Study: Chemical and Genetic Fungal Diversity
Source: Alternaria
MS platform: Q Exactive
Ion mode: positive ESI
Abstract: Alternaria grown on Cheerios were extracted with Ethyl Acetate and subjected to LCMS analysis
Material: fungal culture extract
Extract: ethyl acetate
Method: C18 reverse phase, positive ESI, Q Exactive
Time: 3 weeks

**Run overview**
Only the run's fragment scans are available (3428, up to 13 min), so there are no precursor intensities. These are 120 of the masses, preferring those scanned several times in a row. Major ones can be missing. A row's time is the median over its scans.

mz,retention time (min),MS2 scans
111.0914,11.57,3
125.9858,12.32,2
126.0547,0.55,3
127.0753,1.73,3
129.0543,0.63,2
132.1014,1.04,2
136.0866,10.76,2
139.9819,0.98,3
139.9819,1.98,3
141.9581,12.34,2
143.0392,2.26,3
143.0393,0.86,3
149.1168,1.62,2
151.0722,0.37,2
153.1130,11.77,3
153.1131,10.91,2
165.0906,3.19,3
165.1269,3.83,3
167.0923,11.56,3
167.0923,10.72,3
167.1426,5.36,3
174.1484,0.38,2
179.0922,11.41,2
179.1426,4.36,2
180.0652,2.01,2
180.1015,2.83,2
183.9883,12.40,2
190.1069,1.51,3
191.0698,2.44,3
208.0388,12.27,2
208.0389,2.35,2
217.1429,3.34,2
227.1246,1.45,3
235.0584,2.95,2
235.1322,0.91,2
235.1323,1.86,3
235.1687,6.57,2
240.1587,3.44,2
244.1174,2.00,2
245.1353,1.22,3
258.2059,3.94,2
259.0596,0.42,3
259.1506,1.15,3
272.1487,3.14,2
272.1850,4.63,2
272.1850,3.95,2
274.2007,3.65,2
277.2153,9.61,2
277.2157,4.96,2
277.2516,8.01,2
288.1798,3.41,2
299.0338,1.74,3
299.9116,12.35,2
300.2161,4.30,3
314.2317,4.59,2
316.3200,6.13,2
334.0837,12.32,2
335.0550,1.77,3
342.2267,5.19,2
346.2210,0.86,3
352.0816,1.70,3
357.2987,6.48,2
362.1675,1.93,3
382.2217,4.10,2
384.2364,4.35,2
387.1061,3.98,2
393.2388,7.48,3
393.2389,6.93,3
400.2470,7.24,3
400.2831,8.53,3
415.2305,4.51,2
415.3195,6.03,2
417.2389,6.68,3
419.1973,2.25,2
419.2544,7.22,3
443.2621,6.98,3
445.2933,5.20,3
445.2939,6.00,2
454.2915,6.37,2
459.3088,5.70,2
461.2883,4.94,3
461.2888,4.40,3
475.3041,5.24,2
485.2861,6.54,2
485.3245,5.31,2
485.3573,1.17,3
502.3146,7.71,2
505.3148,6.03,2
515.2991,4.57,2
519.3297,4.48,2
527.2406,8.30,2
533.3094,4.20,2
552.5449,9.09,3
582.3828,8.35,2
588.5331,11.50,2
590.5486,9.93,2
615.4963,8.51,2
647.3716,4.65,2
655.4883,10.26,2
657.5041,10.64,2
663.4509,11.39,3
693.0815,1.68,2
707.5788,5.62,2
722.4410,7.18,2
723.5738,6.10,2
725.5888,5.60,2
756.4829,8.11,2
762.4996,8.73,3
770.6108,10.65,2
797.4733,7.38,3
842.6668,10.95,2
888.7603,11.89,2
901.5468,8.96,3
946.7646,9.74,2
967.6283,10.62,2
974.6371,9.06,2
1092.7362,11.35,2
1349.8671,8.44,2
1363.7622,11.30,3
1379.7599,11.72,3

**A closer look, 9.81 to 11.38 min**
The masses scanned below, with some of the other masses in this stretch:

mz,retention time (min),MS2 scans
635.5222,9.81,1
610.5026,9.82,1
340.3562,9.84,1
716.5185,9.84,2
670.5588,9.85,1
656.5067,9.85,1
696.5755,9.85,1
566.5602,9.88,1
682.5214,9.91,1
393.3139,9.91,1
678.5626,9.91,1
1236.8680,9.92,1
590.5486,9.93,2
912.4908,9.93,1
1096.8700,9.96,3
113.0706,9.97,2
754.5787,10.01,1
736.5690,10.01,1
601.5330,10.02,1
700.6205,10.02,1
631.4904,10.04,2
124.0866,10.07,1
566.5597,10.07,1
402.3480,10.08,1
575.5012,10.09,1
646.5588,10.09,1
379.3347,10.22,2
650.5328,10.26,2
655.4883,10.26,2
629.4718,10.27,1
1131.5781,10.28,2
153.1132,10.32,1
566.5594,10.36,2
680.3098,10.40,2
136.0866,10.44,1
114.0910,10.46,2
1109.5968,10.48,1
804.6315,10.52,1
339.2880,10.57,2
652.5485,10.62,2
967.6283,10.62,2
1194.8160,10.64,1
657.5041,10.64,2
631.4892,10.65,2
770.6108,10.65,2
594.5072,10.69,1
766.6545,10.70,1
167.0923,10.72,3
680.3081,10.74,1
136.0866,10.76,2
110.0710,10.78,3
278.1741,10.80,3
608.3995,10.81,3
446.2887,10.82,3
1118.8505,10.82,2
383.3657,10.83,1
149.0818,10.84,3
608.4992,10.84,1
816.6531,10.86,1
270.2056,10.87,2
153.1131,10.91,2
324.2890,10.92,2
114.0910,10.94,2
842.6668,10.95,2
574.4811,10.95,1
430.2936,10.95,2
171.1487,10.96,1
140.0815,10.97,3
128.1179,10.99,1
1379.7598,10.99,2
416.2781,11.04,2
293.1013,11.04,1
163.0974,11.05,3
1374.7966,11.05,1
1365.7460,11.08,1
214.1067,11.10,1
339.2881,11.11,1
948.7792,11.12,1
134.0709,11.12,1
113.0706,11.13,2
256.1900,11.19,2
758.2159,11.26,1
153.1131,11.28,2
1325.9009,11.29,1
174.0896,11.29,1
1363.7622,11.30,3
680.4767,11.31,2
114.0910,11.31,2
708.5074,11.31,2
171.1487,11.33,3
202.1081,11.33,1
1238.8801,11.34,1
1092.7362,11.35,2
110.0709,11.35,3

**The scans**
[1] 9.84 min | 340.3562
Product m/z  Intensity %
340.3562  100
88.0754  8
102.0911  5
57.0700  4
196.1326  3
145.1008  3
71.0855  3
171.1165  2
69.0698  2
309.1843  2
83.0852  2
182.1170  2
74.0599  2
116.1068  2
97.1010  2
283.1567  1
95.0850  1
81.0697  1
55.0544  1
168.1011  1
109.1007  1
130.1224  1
[M+H]+ of C22H45NO; a weak lead is Docosanamide, CCCCCCCCCCCCCCCCCCCCCC(N)=O or something close to it. Likely class: Fatty Acyls.
Candidates for C22H45NO [M+H]+, with the chance of each: Docosanamide, CCCCCCCCCCCCCCCCCCCCCC(N)=O, p=0.39 | none of these, p=0.61
Fragment ions: 55.0544: C4H7+ | 57.0700: C4H9+ | 69.0698: C5H9+ | 71.0855: C5H11+ | 74.0599: C3H8NO+ | 81.0697: C6H9+ | 83.0852: C6H11+ | 88.0754: C4H10NO+ | 95.0850: C7H11+ | 97.1010: C7H13+ | 102.0911: C5H12NO+ | 109.1007: C8H13+ | 116.1068: C6H14NO+ | 130.1224: C7H16NO+ | 340.3562: C22H46NO+ precursor

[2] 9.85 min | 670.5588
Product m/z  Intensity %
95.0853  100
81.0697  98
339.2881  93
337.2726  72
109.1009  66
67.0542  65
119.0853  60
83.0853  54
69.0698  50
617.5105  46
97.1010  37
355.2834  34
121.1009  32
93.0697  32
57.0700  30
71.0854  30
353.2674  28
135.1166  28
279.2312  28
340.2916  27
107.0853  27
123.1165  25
Tentative composition C39H76NO7+.
Fragment ions: 57.0700: C4H9+ | 67.0542: C5H7+ | 69.0698: C5H9+ | 71.0854: C5H11+ | 81.0697: C6H9+ | 83.0853: C6H11+ | 93.0697: C7H9+ | 95.0853: C7H11+ | 97.1010: C7H13+ | 107.0853: C8H11+ | 109.1009: C8H13+ | 119.0853: C9H11+ | 135.1166: C10H15+ | 279.2312: C18H31O2+ | 337.2726: C21H37O3+ | 339.2881: C21H39O3+ | 353.2674: C21H37O4+ | 355.2834: C21H39O4+ | 617.5105: C39H69O5+

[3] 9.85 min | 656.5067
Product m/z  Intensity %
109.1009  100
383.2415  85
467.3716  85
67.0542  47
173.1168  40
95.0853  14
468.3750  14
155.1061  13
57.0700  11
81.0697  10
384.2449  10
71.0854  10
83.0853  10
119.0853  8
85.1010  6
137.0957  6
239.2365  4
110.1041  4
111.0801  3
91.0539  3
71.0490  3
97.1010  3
Tentative composition C37H70NO8+.
Fragment ions: 57.0700: C4H9+ | 67.0542: C5H7+ | 71.0854: C5H11+ | 81.0697: C6H9+ | 83.0853: C6H11+ | 85.1010: C6H13+ | 95.0853: C7H11+ | 109.1009: C8H13+ | 119.0853: C9H11+ | 137.0957: C9H13O+ | 155.1061: C9H15O2+ | 173.1168: C9H17O3+ | 383.2415: C21H35O6+ | 467.3716: C28H51O5+

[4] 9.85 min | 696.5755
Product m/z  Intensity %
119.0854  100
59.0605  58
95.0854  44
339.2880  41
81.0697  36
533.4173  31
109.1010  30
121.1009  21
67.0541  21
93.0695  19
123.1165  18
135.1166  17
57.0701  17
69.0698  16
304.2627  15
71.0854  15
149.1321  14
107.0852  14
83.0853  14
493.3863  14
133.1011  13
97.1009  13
Fragments with one fitting formula: 149.1321 C11H17+, 135.1166 C10H15+, 133.1011 C10H13+, 119.0854 C9H11+, 109.1010 C8H13+, 107.0852 C8H11+, 97.1009 C7H13+, 95.0854 C7H11+, 93.0695 C7H9+, 83.0853 C6H11+, 81.0697 C6H9+, 71.0854 C5H11+, 69.0698 C5H9+, 67.0541 C5H7+, 59.0605 C2H7N2+, 57.0701 C4H9+.

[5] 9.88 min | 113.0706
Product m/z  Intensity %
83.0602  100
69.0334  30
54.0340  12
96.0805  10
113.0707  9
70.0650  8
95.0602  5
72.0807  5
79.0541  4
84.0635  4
Likely formula C5H8N2O ([M+H]+, ion C5H9N2O+).
Candidates for C5H8N2O [M+H]+, with the chance of each: 2H-pyrimidin-1-ylmethanol, OCN1C=CC=NC1, p=0.11 | none of these, p=0.89
Fragment ions: 54.0340: C3H4N+ | 69.0334: C4H5O+ | 70.0650: C4H8N+ | 83.0602: C4H7N2+ | 95.0602: C5H7N2+ | 113.0707: C5H9N2O+ precursor

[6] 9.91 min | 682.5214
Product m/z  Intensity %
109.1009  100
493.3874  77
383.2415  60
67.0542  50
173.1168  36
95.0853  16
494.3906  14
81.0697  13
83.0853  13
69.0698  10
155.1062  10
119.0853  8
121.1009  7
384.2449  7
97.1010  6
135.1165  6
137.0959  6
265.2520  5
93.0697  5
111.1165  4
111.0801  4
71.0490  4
Tentative composition C39H72NO8+.
Fragment ions: 67.0542: C5H7+ | 69.0698: C5H9+ | 81.0697: C6H9+ | 83.0853: C6H11+ | 93.0697: C7H9+ | 95.0853: C7H11+ | 97.1010: C7H13+ | 109.1009: C8H13+ | 119.0853: C9H11+ | 135.1165: C10H15+ | 137.0959: C9H13O+ | 155.1062: C9H15O2+ | 173.1168: C9H17O3+ | 265.2520: C18H33O+ | 383.2415: C21H35O6+ | 493.3874: C30H53O5+

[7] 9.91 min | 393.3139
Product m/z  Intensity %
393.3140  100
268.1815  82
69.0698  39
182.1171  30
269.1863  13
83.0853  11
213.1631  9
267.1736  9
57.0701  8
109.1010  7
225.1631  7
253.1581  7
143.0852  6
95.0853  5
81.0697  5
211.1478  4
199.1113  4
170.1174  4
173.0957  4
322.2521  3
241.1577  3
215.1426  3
Tentatively Ergosta-4,6,8(14),22-tetraen-3-one, CC(C)C(C)C=CC(C)C1CCC2=C3C=CC4=CC(=O)CCC4(C)C3CCC21C (C28H40O, [M+H]+).
Candidates for C28H40O [M+H]+, with the chance of each: Ergosta-4,6,8(14),22-tetraen-3-one, CC(C)C(C)C=CC(C)C1CCC2=C3C=CC4=CC(=O)CCC4(C)C3CCC21C, p=0.66 | none of these, p=0.34
Fragment ions: 57.0701: C4H9+ | 69.0698: C5H9+ | 81.0697: C6H9+ | 83.0853: C6H11+ | 95.0853: C7H11+ | 109.1010: C8H13+ | 143.0852: C11H11+ | 173.0957: C12H13O+ | 199.1113: C14H15O+ | 211.1478: C16H19+ | 213.1631: C16H21+ | 225.1631: C17H21+ | 241.1577: C17H21O+ | 253.1581: C18H21O+ | 267.1736: C19H23O+ | 268.1815: C19H24O+• | 393.3140: C28H41O+ precursor

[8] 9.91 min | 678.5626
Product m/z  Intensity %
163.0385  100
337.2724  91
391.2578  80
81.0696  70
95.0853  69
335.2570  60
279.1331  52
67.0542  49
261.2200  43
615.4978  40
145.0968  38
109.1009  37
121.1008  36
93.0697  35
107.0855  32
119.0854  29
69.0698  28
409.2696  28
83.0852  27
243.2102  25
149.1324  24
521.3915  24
Tentative composition C41H76NO6+.
Fragment ions: 67.0542: C5H7+ | 69.0698: C5H9+ | 81.0696: C6H9+ | 83.0852: C6H11+ | 93.0697: C7H9+ | 95.0853: C7H11+ | 107.0855: C8H11+ | 109.1009: C8H13+ | 119.0854: C9H11+ | 149.1324: C11H17+ | 163.0385: C9H7O3+ | 243.2102: C18H27+ | 261.2200: C18H29O+ | 335.2570: C21H35O3+ | 337.2724: C21H37O3+ | 615.4978: C39H67O5+

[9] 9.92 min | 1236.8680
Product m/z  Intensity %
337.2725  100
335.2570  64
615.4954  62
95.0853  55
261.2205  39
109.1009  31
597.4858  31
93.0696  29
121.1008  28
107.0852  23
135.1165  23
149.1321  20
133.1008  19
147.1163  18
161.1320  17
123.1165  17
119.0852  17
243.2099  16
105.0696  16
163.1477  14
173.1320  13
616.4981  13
Fragments with one fitting formula: 173.1320 C13H17+, 163.1477 C12H19+, 161.1320 C12H17+, 149.1321 C11H17+, 147.1163 C11H15+, 135.1165 C10H15+, 133.1008 C10H13+, 119.0852 C9H11+, 109.1009 C8H13+, 107.0852 C8H11+, 105.0696 C8H9+, 95.0853 C7H11+, 93.0696 C7H9+.

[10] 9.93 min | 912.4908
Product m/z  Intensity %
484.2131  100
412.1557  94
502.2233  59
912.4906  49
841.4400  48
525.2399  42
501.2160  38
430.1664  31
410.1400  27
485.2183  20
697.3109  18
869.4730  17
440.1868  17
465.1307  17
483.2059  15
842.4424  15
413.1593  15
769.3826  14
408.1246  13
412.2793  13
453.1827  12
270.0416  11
Tentative composition C46H74NO17+. This ion alone may not settle the call.
Fragment ions: 408.1246: C16H24O12+• | 410.1400: C16H26O12+• | 412.2793: C23H40O6+• | 453.1827: C33H25O2+ | 465.1307: C29H21O6+ | 483.2059: C20H35O13+ | 501.2160: C20H37O14+ | 525.2399: C22H39NO13+• | 697.3109: C30H51NO17+• | 869.4730: C44H71NO16+• | 912.4906: C46H74NO17+ precursor

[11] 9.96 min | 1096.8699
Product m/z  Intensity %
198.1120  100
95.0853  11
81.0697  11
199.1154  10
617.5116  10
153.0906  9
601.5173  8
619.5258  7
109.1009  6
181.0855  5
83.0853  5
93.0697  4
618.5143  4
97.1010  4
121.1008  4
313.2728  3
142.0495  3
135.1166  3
Fragments with one fitting formula: 109.1009 C8H13+, 95.0853 C7H11+, 81.0697 C6H9+.

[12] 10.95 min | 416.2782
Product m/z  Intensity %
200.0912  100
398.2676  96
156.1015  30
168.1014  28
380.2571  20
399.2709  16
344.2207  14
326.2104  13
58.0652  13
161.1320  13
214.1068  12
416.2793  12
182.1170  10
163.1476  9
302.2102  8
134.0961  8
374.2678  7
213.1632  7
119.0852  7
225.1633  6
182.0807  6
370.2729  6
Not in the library, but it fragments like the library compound (CCC(C)c1c(O)c(C(=O)C2C3C(C)CC(C)CC3C=CC2C2(C)OC2C)c(O)n1C) offset by -14.0157 = -CH2. Ion C25H38NO4+, neutral C25H37NO4. Suggests one CH2 fewer (demethylated form or lower homolog). Treat the relationship as a lead only.
Fragment ions: 119.0852: C9H11+ | 156.1015: C8H14NO2+ | 161.1320: C12H17+ | 163.1476: C12H19+ | 168.1014: C9H14NO2+ | 182.0807: C9H12NO3+ | 182.1170: C10H16NO2+ | 200.0912: C9H14NO4+ | 213.1632: C16H21+ | 214.1068: C10H16NO4+ | 225.1633: C17H21+ | 302.2102: C19H28NO2+ | 326.2104: C21H28NO2+ | 344.2207: C21H30NO3+ | 370.2729: C24H36NO2+ | 374.2678: C23H36NO3+ | 380.2571: C25H34NO2+ | 398.2676: C25H36NO3+ | 416.2793: C25H38NO4+ precursor

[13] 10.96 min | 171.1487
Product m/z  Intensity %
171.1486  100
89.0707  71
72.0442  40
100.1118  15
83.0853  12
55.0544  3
Likely formula C9H18N2O ([M+H]+, ion C9H19N2O+).
Candidates for C9H18N2O [M+H]+, with the chance of each: 3-Cyclohexyl-1,1-dimethylurea, CN(C)C(=O)NC1CCCCC1, p=0.28 | none of these, p=0.72
Fragment ions: 55.0544: C4H7+ | 72.0442: C3H6NO+ | 83.0853: C6H11+ | 89.0707: C3H9N2O+ | 100.1118: C6H14N+ | 171.1486: C9H19N2O+ precursor

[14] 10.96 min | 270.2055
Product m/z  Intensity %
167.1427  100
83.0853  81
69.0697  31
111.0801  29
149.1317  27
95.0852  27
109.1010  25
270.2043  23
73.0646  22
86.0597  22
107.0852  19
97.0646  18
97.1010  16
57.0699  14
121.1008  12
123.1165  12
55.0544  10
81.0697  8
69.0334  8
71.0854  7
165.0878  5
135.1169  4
Composition C15H28NO3+; not identified further.
Fragment ions: 55.0544: C4H7+ | 57.0699: C4H9+ | 69.0334: C4H5O+ | 69.0697: C5H9+ | 71.0854: C5H11+ | 73.0646: C4H9O+ | 81.0697: C6H9+ | 83.0853: C6H11+ | 86.0597: C4H8NO+ | 95.0852: C7H11+ | 97.0646: C6H9O+ | 97.1010: C7H13+ | 107.0852: C8H11+ | 109.1010: C8H13+ | 111.0801: C7H11O+ | 135.1169: C10H15+ | 149.1317: C11H17+ | 167.1427: C11H19O+ | 270.2043: C15H28NO3+ precursor

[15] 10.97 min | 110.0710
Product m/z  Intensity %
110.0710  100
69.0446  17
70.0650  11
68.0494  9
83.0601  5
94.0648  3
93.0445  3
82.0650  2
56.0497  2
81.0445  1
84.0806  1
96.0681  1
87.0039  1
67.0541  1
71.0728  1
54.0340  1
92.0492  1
Composition C5H8N3+; not identified further.
Fragment ions: 56.0497: C3H6N+ | 68.0494: C4H6N+ | 69.0446: C3H5N2+ | 70.0650: C4H8N+ | 81.0445: C4H5N2+ | 83.0601: C4H7N2+ | 93.0445: C5H5N2+ | 110.0710: C5H8N3+ precursor

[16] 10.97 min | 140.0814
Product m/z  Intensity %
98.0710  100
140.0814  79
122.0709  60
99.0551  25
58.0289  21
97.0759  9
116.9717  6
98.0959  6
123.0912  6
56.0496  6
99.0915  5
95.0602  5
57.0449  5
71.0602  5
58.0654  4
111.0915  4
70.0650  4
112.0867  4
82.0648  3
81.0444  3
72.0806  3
Likely formula C6H9N3O ([M+H]+, ion C6H10N3O+).
Fragment ions: 56.0496: C3H6N+ | 57.0449: C2H5N2+ | 58.0289: C2H4NO+ | 58.0654: C3H8N+ | 71.0602: C3H7N2+ | 95.0602: C5H7N2+ | 97.0759: C5H9N2+ | 98.0710: C4H8N3+ | 99.0551: C4H7N2O+ | 122.0709: C6H8N3+ | 140.0814: C6H10N3O+ precursor

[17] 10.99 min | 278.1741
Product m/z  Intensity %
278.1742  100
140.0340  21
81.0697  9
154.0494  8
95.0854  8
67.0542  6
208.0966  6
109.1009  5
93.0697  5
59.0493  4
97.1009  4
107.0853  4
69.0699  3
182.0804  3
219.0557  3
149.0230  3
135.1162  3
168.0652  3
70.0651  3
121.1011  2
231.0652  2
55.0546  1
Likely formula C16H23NO3 ([M+H]+, ion C16H24NO3+).
Candidates for C16H23NO3 [M+H]+, with the chance of each: Cordypyridone B, C=CC1(C)CC(C)CC(C)C1c1c(O)ccn(O)c1=O, p=0.18 | CC1CC(C)C2c3c(ccn(O)c3=O)OC(C)C2(C)C1, p=0.08 | Asperpyridone A, COn1ccc2c(c1=O)C1C(C)CC(C)CC1C(C)O2, p=0.04 | Hypocrellutin A, CC1CC(C)C2c3c(ccn(O)c3=O)OC(C)(C1)C2C, p=0.04 | Methyl pyridoxatin, C=CC1CC(C)CC(C)C1c1c(O)ccn(OC)c1=O, p=0.03 | none of these, p=0.63
Fragment ions: 55.0546: C4H7+ | 59.0493: C3H7O+ | 67.0542: C5H7+ | 69.0699: C5H9+ | 70.0651: C4H8N+ | 81.0697: C6H9+ | 93.0697: C7H9+ | 95.0854: C7H11+ | 97.1009: C7H13+ | 107.0853: C8H11+ | 109.1009: C8H13+ | 135.1162: C10H15+ | 140.0340: C6H6NO3+ | 149.0230: C8H5O3+ | 154.0494: C7H8NO3+ | 168.0652: C8H10NO3+ | 182.0804: C9H12NO3+ | 208.0966: C11H14NO3+ | 278.1742: C16H24NO3+ precursor

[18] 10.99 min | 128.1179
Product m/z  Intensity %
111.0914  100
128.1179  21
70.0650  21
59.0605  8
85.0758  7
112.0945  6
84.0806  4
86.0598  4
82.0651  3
Composition C6H14N3+; not identified further.
Candidates for C6H13N3 [M+H]+, with the chance of each: 2-(2-methyl-4,5-dihydroimidazol-1-yl)ethanamine, CC1=NCCN1CCN, p=0.10 | none of these, p=0.90
Fragment ions: 59.0605: C2H7N2+ | 70.0650: C4H8N+ | 84.0806: C5H10N+ | 85.0758: C4H9N2+ | 111.0914: C6H11N2+ | 128.1179: C6H14N3+ precursor

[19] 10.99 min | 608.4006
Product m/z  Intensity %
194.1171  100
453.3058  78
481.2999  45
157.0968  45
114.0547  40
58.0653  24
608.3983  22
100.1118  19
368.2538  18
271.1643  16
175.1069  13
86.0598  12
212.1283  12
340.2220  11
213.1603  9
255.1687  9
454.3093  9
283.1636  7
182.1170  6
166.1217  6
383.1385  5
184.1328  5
Likely formula C31H53N5O7 ([M+H]+, ion C31H54N5O7+). Likely class: Peptidomimetics.
Candidates for C31H53N5O7 [M+H]+, with the chance of each: CCC(C)C1NC(=O)C2CCCN2C(=O)C(C(C)CC)OC(=O)CCNC(=O)C(C)N(C)C(=O)C(C(C)CC)N(C)C1=O, p=0.07 | CCC(C)C1N=C(O)C2CCCN2C(=O)C(CC(C)C)OC(=O)CCN=C(O)C(C)N(C)C(=O)C(C(C)CC)N(C)C1=O, p=0.06 | none of these, p=0.87
Fragment ions: 58.0653: C3H8N+ | 86.0598: C4H8NO+ | 100.1118: C6H14N+ | 114.0547: C5H8NO2+ | 157.0968: C7H13N2O2+ | 166.1217: C10H16NO+ | 175.1069: C7H15N2O3+ | 182.1170: C10H16NO2+ | 184.1328: C10H18NO2+ | 194.1171: C11H16NO2+ | 212.1283: C11H18NO3+ | 255.1687: C13H23N2O3+ | 271.1643: C13H23N2O4+ | 283.1636: C14H23N2O4+ | 340.2220: C17H30N3O4+ | 368.2538: C19H34N3O4+ | 453.3058: C23H41N4O5+ | 481.2999: C24H41N4O6+ | 608.3983: C31H54N5O7+ precursor

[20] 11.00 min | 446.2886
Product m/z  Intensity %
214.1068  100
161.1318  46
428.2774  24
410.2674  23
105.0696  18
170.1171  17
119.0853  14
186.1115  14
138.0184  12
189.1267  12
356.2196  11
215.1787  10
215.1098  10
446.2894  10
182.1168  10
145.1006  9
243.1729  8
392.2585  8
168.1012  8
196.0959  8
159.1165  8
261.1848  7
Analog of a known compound (CCC(C)c1c(O)c(C(=O)C2C3C(C)CC(C)CC3C=CC2C2(C)OC2C)c(O)n1C); mass difference +15.9949, +O. Likely C26H39NO5, observed as [M+H]+. The link is tentative.
Fragment ions: 105.0696: C8H9+ | 119.0853: C9H11+ | 145.1006: C11H13+ | 159.1165: C12H15+ | 161.1318: C12H17+ | 168.1012: C9H14NO2+ | 170.1171: C9H16NO2+ | 182.1168: C10H16NO2+ | 186.1115: C9H16NO3+ | 189.1267: C13H17O+ | 196.0959: C10H14NO3+ | 214.1068: C10H16NO4+ | 215.1787: C16H23+ | 243.1729: C17H23O+ | 261.1848: C17H25O2+ | 410.2674: C26H36NO3+ | 428.2774: C26H38NO4+ | 446.2894: C26H40NO5+ precursor

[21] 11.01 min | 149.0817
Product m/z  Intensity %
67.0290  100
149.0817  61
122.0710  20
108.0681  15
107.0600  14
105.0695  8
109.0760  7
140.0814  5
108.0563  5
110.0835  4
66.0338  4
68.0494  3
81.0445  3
Composition C7H9N4+; not identified further.
Fragment ions: 67.0290: C3H3N2+ | 107.0600: C6H7N2+ | 108.0563: C5H6N3+ | 108.0681: C6H8N2+• | 109.0760: C6H9N2+ | 122.0710: C6H8N3+ | 149.0817: C7H9N4+ precursor

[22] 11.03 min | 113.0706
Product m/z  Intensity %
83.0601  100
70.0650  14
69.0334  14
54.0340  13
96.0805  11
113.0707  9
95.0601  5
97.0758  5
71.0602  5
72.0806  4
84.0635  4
Composition C5H9N2O+; not identified further.
Fragment ions: 54.0340: C3H4N+ | 69.0334: C4H5O+ | 70.0650: C4H8N+ | 71.0602: C3H7N2+ | 83.0601: C4H7N2+ | 95.0601: C5H7N2+ | 113.0707: C5H9N2O+ precursor

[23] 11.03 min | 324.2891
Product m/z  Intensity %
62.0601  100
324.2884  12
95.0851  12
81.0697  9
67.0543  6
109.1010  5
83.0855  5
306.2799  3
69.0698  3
[M+H]+ of NAE 18:2, C20H37NO2.
Fragment ions: 62.0601: C2H8NO+ | 67.0543: C5H7+ | 81.0697: C6H9+ | 83.0855: C6H11+ | 95.0851: C7H11+ | 109.1010: C8H13+ | 324.2884: C20H38NO2+ precursor

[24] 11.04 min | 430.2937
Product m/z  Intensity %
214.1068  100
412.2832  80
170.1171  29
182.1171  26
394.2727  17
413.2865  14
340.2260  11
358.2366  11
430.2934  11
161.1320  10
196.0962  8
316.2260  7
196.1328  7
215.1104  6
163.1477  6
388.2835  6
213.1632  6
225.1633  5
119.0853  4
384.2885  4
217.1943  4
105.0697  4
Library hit: n1(C)c(O)c(C(=O)C2C3C(C)CC(C)CC3C=CC2C2(C)OC2C)c(O)c1C(C)CC; C26H39NO4; [M+H]+.
Fragment ions: 105.0697: C8H9+ | 119.0853: C9H11+ | 161.1320: C12H17+ | 163.1477: C12H19+ | 170.1171: C9H16NO2+ from *c1c(O)c(C(C)CC)n(C)c1O | 182.1171: C10H16NO2+ | 196.0962: C10H14NO3+ from *C(=O)c1c(O)c(C(C)CC)n(C)c1O | 196.1328: C11H18NO2+ | 213.1632: C16H21+ | 214.1068: C10H16NO4+ | 217.1943: C16H25+ | 225.1633: C17H21+ | 316.2260: C20H30NO2+ | 340.2260: C22H30NO2+ | 358.2366: C22H32NO3+ from *C1C=CC2CC(C)CC(C)C2C1C(=O)c1c(O)c(C(C)CC)n(C)c1O | 384.2885: C25H38NO2+ | 388.2835: C24H38NO3+ | 394.2727: C26H36NO2+ | 412.2832: C26H38NO3+ | 430.2934: C26H40NO4+ precursor

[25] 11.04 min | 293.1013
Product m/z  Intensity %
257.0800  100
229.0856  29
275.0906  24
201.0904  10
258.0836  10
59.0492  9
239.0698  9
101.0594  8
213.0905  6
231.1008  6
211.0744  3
C15H16O6, seen as [M+H]+. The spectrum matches Altenuene, C12=CC(O)C(O)CC1(C)OC(=O)c1c(O)cc(OC)cc12 (MSI level 2). Class: Organoheterocyclic compounds / Benzopyrans.
Fragment ions: 201.0904: C13H13O2+ | 211.0744: C14H11O2+ | 213.0905: C14H13O2+ | 229.0856: C14H13O3+ | 231.1008: C14H15O3+ | 239.0698: C15H11O3+ | 257.0800: C15H13O4+ | 275.0906: C15H15O5+

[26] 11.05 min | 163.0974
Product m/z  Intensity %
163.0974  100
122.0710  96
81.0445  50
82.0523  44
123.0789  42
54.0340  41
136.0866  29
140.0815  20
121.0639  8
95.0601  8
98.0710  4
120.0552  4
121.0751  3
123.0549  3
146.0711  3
Composition C8H11N4+; not identified further.
Fragment ions: 54.0340: C3H4N+ | 81.0445: C4H5N2+ | 95.0601: C5H7N2+ | 98.0710: C4H8N3+ | 122.0710: C6H8N3+ | 123.0789: C6H9N3+• | 136.0866: C7H10N3+ | 163.0974: C8H11N4+ precursor

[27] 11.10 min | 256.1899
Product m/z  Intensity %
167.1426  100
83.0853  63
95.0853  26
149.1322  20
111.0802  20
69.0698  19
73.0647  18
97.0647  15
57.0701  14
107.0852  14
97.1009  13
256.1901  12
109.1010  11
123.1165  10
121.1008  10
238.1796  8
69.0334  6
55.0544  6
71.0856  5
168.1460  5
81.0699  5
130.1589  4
Composition C14H26NO3+; not identified further.
Fragment ions: 55.0544: C4H7+ | 57.0701: C4H9+ | 69.0334: C4H5O+ | 69.0698: C5H9+ | 71.0856: C5H11+ | 73.0647: C4H9O+ | 81.0699: C6H9+ | 83.0853: C6H11+ | 95.0853: C7H11+ | 97.0647: C6H9O+ | 97.1009: C7H13+ | 107.0852: C8H11+ | 109.1010: C8H13+ | 111.0802: C7H11O+ | 149.1322: C11H17+ | 167.1426: C11H19O+ | 238.1796: C14H24NO2+ | 256.1901: C14H26NO3+ precursor

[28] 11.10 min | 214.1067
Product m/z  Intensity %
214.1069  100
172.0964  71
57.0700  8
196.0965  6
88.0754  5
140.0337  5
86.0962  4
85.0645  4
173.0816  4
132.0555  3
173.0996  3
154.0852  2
Composition C10H16NO4+; not identified further.
Fragment ions: 57.0700: C4H9+ | 85.0645: C5H9O+ | 86.0962: C5H12N+ | 88.0754: C4H10NO+ | 140.0337: C6H6NO3+ | 172.0964: C8H14NO3+ | 196.0965: C10H14NO3+ | 214.1069: C10H16NO4+ precursor

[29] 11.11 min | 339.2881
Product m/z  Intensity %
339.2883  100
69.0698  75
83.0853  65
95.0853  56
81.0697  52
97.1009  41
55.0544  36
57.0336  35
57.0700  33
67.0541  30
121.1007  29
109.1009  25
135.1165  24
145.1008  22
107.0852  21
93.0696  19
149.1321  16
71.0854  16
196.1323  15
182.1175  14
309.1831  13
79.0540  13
Composition C21H39O3+; not identified further. Likely class: Glycerolipids.
Fragment ions: 55.0544: C4H7+ | 57.0336: C3H5O+ | 57.0700: C4H9+ | 67.0541: C5H7+ | 69.0698: C5H9+ | 71.0854: C5H11+ | 79.0540: C6H7+ | 81.0697: C6H9+ | 83.0853: C6H11+ | 93.0696: C7H9+ | 95.0853: C7H11+ | 97.1009: C7H13+ | 107.0852: C8H11+ | 109.1009: C8H13+ | 135.1165: C10H15+ | 145.1008: C11H13+ | 149.1321: C11H17+ | 339.2883: C21H39O3+ precursor

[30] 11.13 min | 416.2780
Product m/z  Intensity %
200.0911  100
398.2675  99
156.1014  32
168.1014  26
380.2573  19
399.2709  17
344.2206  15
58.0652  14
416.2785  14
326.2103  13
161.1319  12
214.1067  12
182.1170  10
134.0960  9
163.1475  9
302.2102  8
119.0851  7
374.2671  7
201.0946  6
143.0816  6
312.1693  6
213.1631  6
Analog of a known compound (CCC(C)c1c(O)c(C(=O)C2C3C(C)CC(C)CC3C=CC2C2(C)OC2C)c(O)n1C); mass difference -14.0157, -CH2. So [M+H]+ of C25H37NO4. Probably one CH2 fewer (demethylated form or lower homolog); the site is not known. The link is tentative.
Fragment ions: 119.0851: C9H11+ | 156.1014: C8H14NO2+ | 161.1319: C12H17+ | 163.1475: C12H19+ | 168.1014: C9H14NO2+ | 182.1170: C10H16NO2+ | 200.0911: C9H14NO4+ | 213.1631: C16H21+ | 214.1067: C10H16NO4+ | 302.2102: C19H28NO2+ | 326.2103: C21H28NO2+ | 344.2206: C21H30NO3+ | 374.2671: C23H36NO3+ | 380.2573: C25H34NO2+ | 398.2675: C25H36NO3+ | 416.2785: C25H38NO4+ precursor

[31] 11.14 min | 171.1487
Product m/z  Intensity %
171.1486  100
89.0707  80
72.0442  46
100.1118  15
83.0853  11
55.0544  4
Likely formula C9H18N2O ([M+H]+, ion C9H19N2O+).
Candidates for C9H18N2O [M+H]+, with the chance of each: 3-Cyclohexyl-1,1-dimethylurea, CN(C)C(=O)NC1CCCCC1, p=0.28 | none of these, p=0.72
Fragment ions: 55.0544: C4H7+ | 72.0442: C3H6NO+ | 83.0853: C6H11+ | 89.0707: C3H9N2O+ | 100.1118: C6H14N+ | 171.1486: C9H19N2O+ precursor

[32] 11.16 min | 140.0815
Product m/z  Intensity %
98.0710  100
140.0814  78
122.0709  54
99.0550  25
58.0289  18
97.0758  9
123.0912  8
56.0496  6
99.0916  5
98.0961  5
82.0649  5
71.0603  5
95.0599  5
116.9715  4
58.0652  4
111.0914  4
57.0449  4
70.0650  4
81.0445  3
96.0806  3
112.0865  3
Likely formula C6H9N3O ([M+H]+, ion C6H10N3O+).
Fragment ions: 56.0496: C3H6N+ | 58.0289: C2H4NO+ | 58.0652: C3H8N+ | 71.0603: C3H7N2+ | 82.0649: C5H8N+ | 95.0599: C5H7N2+ | 97.0758: C5H9N2+ | 98.0710: C4H8N3+ | 99.0550: C4H7N2O+ | 122.0709: C6H8N3+ | 140.0814: C6H10N3O+ precursor

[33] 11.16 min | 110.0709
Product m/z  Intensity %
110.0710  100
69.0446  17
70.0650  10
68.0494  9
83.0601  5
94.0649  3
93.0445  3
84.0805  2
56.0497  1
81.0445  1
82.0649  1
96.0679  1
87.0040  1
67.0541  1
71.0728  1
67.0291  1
Composition C5H8N3+; not identified further.
Fragment ions: 56.0497: C3H6N+ | 68.0494: C4H6N+ | 69.0446: C3H5N2+ | 70.0650: C4H8N+ | 81.0445: C4H5N2+ | 83.0601: C4H7N2+ | 93.0445: C5H5N2+ | 110.0710: C5H8N3+ precursor

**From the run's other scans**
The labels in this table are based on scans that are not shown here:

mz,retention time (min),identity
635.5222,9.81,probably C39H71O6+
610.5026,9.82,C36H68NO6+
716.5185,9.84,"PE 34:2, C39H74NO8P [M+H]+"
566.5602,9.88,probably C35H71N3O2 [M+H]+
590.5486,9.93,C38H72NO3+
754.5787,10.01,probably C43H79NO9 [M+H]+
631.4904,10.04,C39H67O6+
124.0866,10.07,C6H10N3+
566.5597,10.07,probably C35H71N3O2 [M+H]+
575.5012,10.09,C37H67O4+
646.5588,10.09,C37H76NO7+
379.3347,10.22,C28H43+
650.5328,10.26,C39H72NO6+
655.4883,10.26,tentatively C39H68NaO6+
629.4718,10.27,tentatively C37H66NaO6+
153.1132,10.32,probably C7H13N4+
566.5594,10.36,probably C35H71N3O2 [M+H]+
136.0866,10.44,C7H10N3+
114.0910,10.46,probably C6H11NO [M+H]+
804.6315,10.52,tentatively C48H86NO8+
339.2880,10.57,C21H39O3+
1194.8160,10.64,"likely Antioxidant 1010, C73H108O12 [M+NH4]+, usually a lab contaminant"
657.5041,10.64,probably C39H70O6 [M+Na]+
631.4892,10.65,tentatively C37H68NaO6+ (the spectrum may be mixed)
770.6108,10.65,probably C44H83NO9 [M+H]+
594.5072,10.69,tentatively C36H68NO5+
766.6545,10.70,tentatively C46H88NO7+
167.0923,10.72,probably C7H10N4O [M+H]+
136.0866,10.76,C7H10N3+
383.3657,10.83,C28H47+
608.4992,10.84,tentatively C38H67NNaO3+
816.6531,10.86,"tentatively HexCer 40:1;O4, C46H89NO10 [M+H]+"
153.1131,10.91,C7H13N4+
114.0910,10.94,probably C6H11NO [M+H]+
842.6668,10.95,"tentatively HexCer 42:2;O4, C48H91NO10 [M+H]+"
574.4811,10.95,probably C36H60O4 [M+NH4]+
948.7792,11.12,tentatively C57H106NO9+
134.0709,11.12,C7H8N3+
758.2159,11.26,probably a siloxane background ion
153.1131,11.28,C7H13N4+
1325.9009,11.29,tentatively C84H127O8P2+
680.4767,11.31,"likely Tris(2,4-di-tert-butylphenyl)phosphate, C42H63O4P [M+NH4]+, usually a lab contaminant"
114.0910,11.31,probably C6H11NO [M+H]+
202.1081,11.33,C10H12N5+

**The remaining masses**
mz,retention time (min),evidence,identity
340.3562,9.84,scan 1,"tentatively Docosanamide or an isomer, C22H45NO [M+H]+, usually a lab contaminant"
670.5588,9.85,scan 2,tentatively C39H76NO7+
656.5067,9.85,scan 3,tentatively C37H70NO8+
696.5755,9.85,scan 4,unassigned
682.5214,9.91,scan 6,tentatively C39H72NO8+
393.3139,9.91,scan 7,"tentatively Ergosta-4,6,8(14),22-tetraen-3-one, C28H40O [M+H]+"
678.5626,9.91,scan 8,tentatively C41H76NO6+
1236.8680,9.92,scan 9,unassigned
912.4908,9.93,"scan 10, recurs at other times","tentatively C46H74NO17+ (perhaps background, or a peak's tail)"
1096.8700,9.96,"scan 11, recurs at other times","unassigned (perhaps background, or a peak's tail)"
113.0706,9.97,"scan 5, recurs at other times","probably C5H8N2O [M+H]+ (perhaps background, or a peak's tail)"
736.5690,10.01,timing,probably [M+H-H2O]+ of the molecule that gives 754.5787 (C43H79NO9)
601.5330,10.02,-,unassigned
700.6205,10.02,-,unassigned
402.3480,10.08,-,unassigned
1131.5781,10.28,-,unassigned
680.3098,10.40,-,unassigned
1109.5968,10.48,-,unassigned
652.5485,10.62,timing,probably [M+NH4]+ of the molecule that gives 657.5041 (C39H70O6)
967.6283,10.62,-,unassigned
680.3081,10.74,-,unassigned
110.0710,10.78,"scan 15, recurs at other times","C5H8N3+ (perhaps background, or a peak's tail)"
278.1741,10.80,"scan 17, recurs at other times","probably C16H23NO3 [M+H]+ (perhaps background, or a peak's tail)"
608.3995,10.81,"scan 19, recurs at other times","probably C31H53N5O7 [M+H]+ (perhaps background, or a peak's tail)"
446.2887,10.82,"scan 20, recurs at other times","probably C26H39NO5 [M+H]+ (perhaps background, or a peak's tail)"
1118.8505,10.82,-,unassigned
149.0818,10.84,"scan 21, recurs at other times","C7H9N4+ (perhaps background, or a peak's tail)"
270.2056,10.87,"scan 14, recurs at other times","C15H28NO3+ (perhaps background, or a peak's tail)"
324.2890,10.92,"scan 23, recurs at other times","NAE 18:2, C20H37NO2 [M+H]+ (perhaps background, or a peak's tail)"
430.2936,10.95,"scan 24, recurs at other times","putatively CCC(C)c1c(O)c(C(=O)C2C3C(C)CC(C)CC3C=CC2C2(C)OC2C)c(O)n1C, C26H39NO4 [M+H]+ (perhaps background, or a peak's tail)"
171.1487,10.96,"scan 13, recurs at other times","probably C9H18N2O [M+H]+ (perhaps background, or a peak's tail)"
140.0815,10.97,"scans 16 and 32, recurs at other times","probably C6H9N3O [M+H]+ (perhaps background, or a peak's tail)"
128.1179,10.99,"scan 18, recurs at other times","C6H14N3+ (perhaps background, or a peak's tail)"
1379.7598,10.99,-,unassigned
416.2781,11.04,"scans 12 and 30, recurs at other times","probably C25H37NO4 [M+H]+ (perhaps background, or a peak's tail)"
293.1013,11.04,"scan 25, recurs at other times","putatively Altenuene, C15H16O6 [M+H]+ (perhaps background, or a peak's tail)"
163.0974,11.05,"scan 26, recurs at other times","C8H11N4+ (perhaps background, or a peak's tail)"
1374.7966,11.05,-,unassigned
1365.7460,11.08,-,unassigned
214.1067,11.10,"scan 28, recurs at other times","C10H16NO4+ (perhaps background, or a peak's tail)"
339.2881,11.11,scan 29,C21H39O3+
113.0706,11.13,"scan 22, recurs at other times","C5H9N2O+ (perhaps background, or a peak's tail)"
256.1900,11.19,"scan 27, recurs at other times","C14H26NO3+ (perhaps background, or a peak's tail)"
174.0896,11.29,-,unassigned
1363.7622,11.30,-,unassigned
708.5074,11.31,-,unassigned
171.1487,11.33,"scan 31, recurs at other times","probably C9H18N2O [M+H]+ (perhaps background, or a peak's tail)"
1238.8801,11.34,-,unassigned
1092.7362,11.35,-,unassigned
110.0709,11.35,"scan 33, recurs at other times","C5H8N3+ (perhaps background, or a peak's tail)"

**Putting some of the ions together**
- At 10.01 min, 2 masses probably come from one molecule, C43H79NO9: 754.5787 [M+H]+ and 736.5690 [M+H-H2O]+.
- At 10.64 min, 2 masses probably come from one molecule, C39H70O6: 657.5041 [M+Na]+ and 652.5485 [M+NH4]+.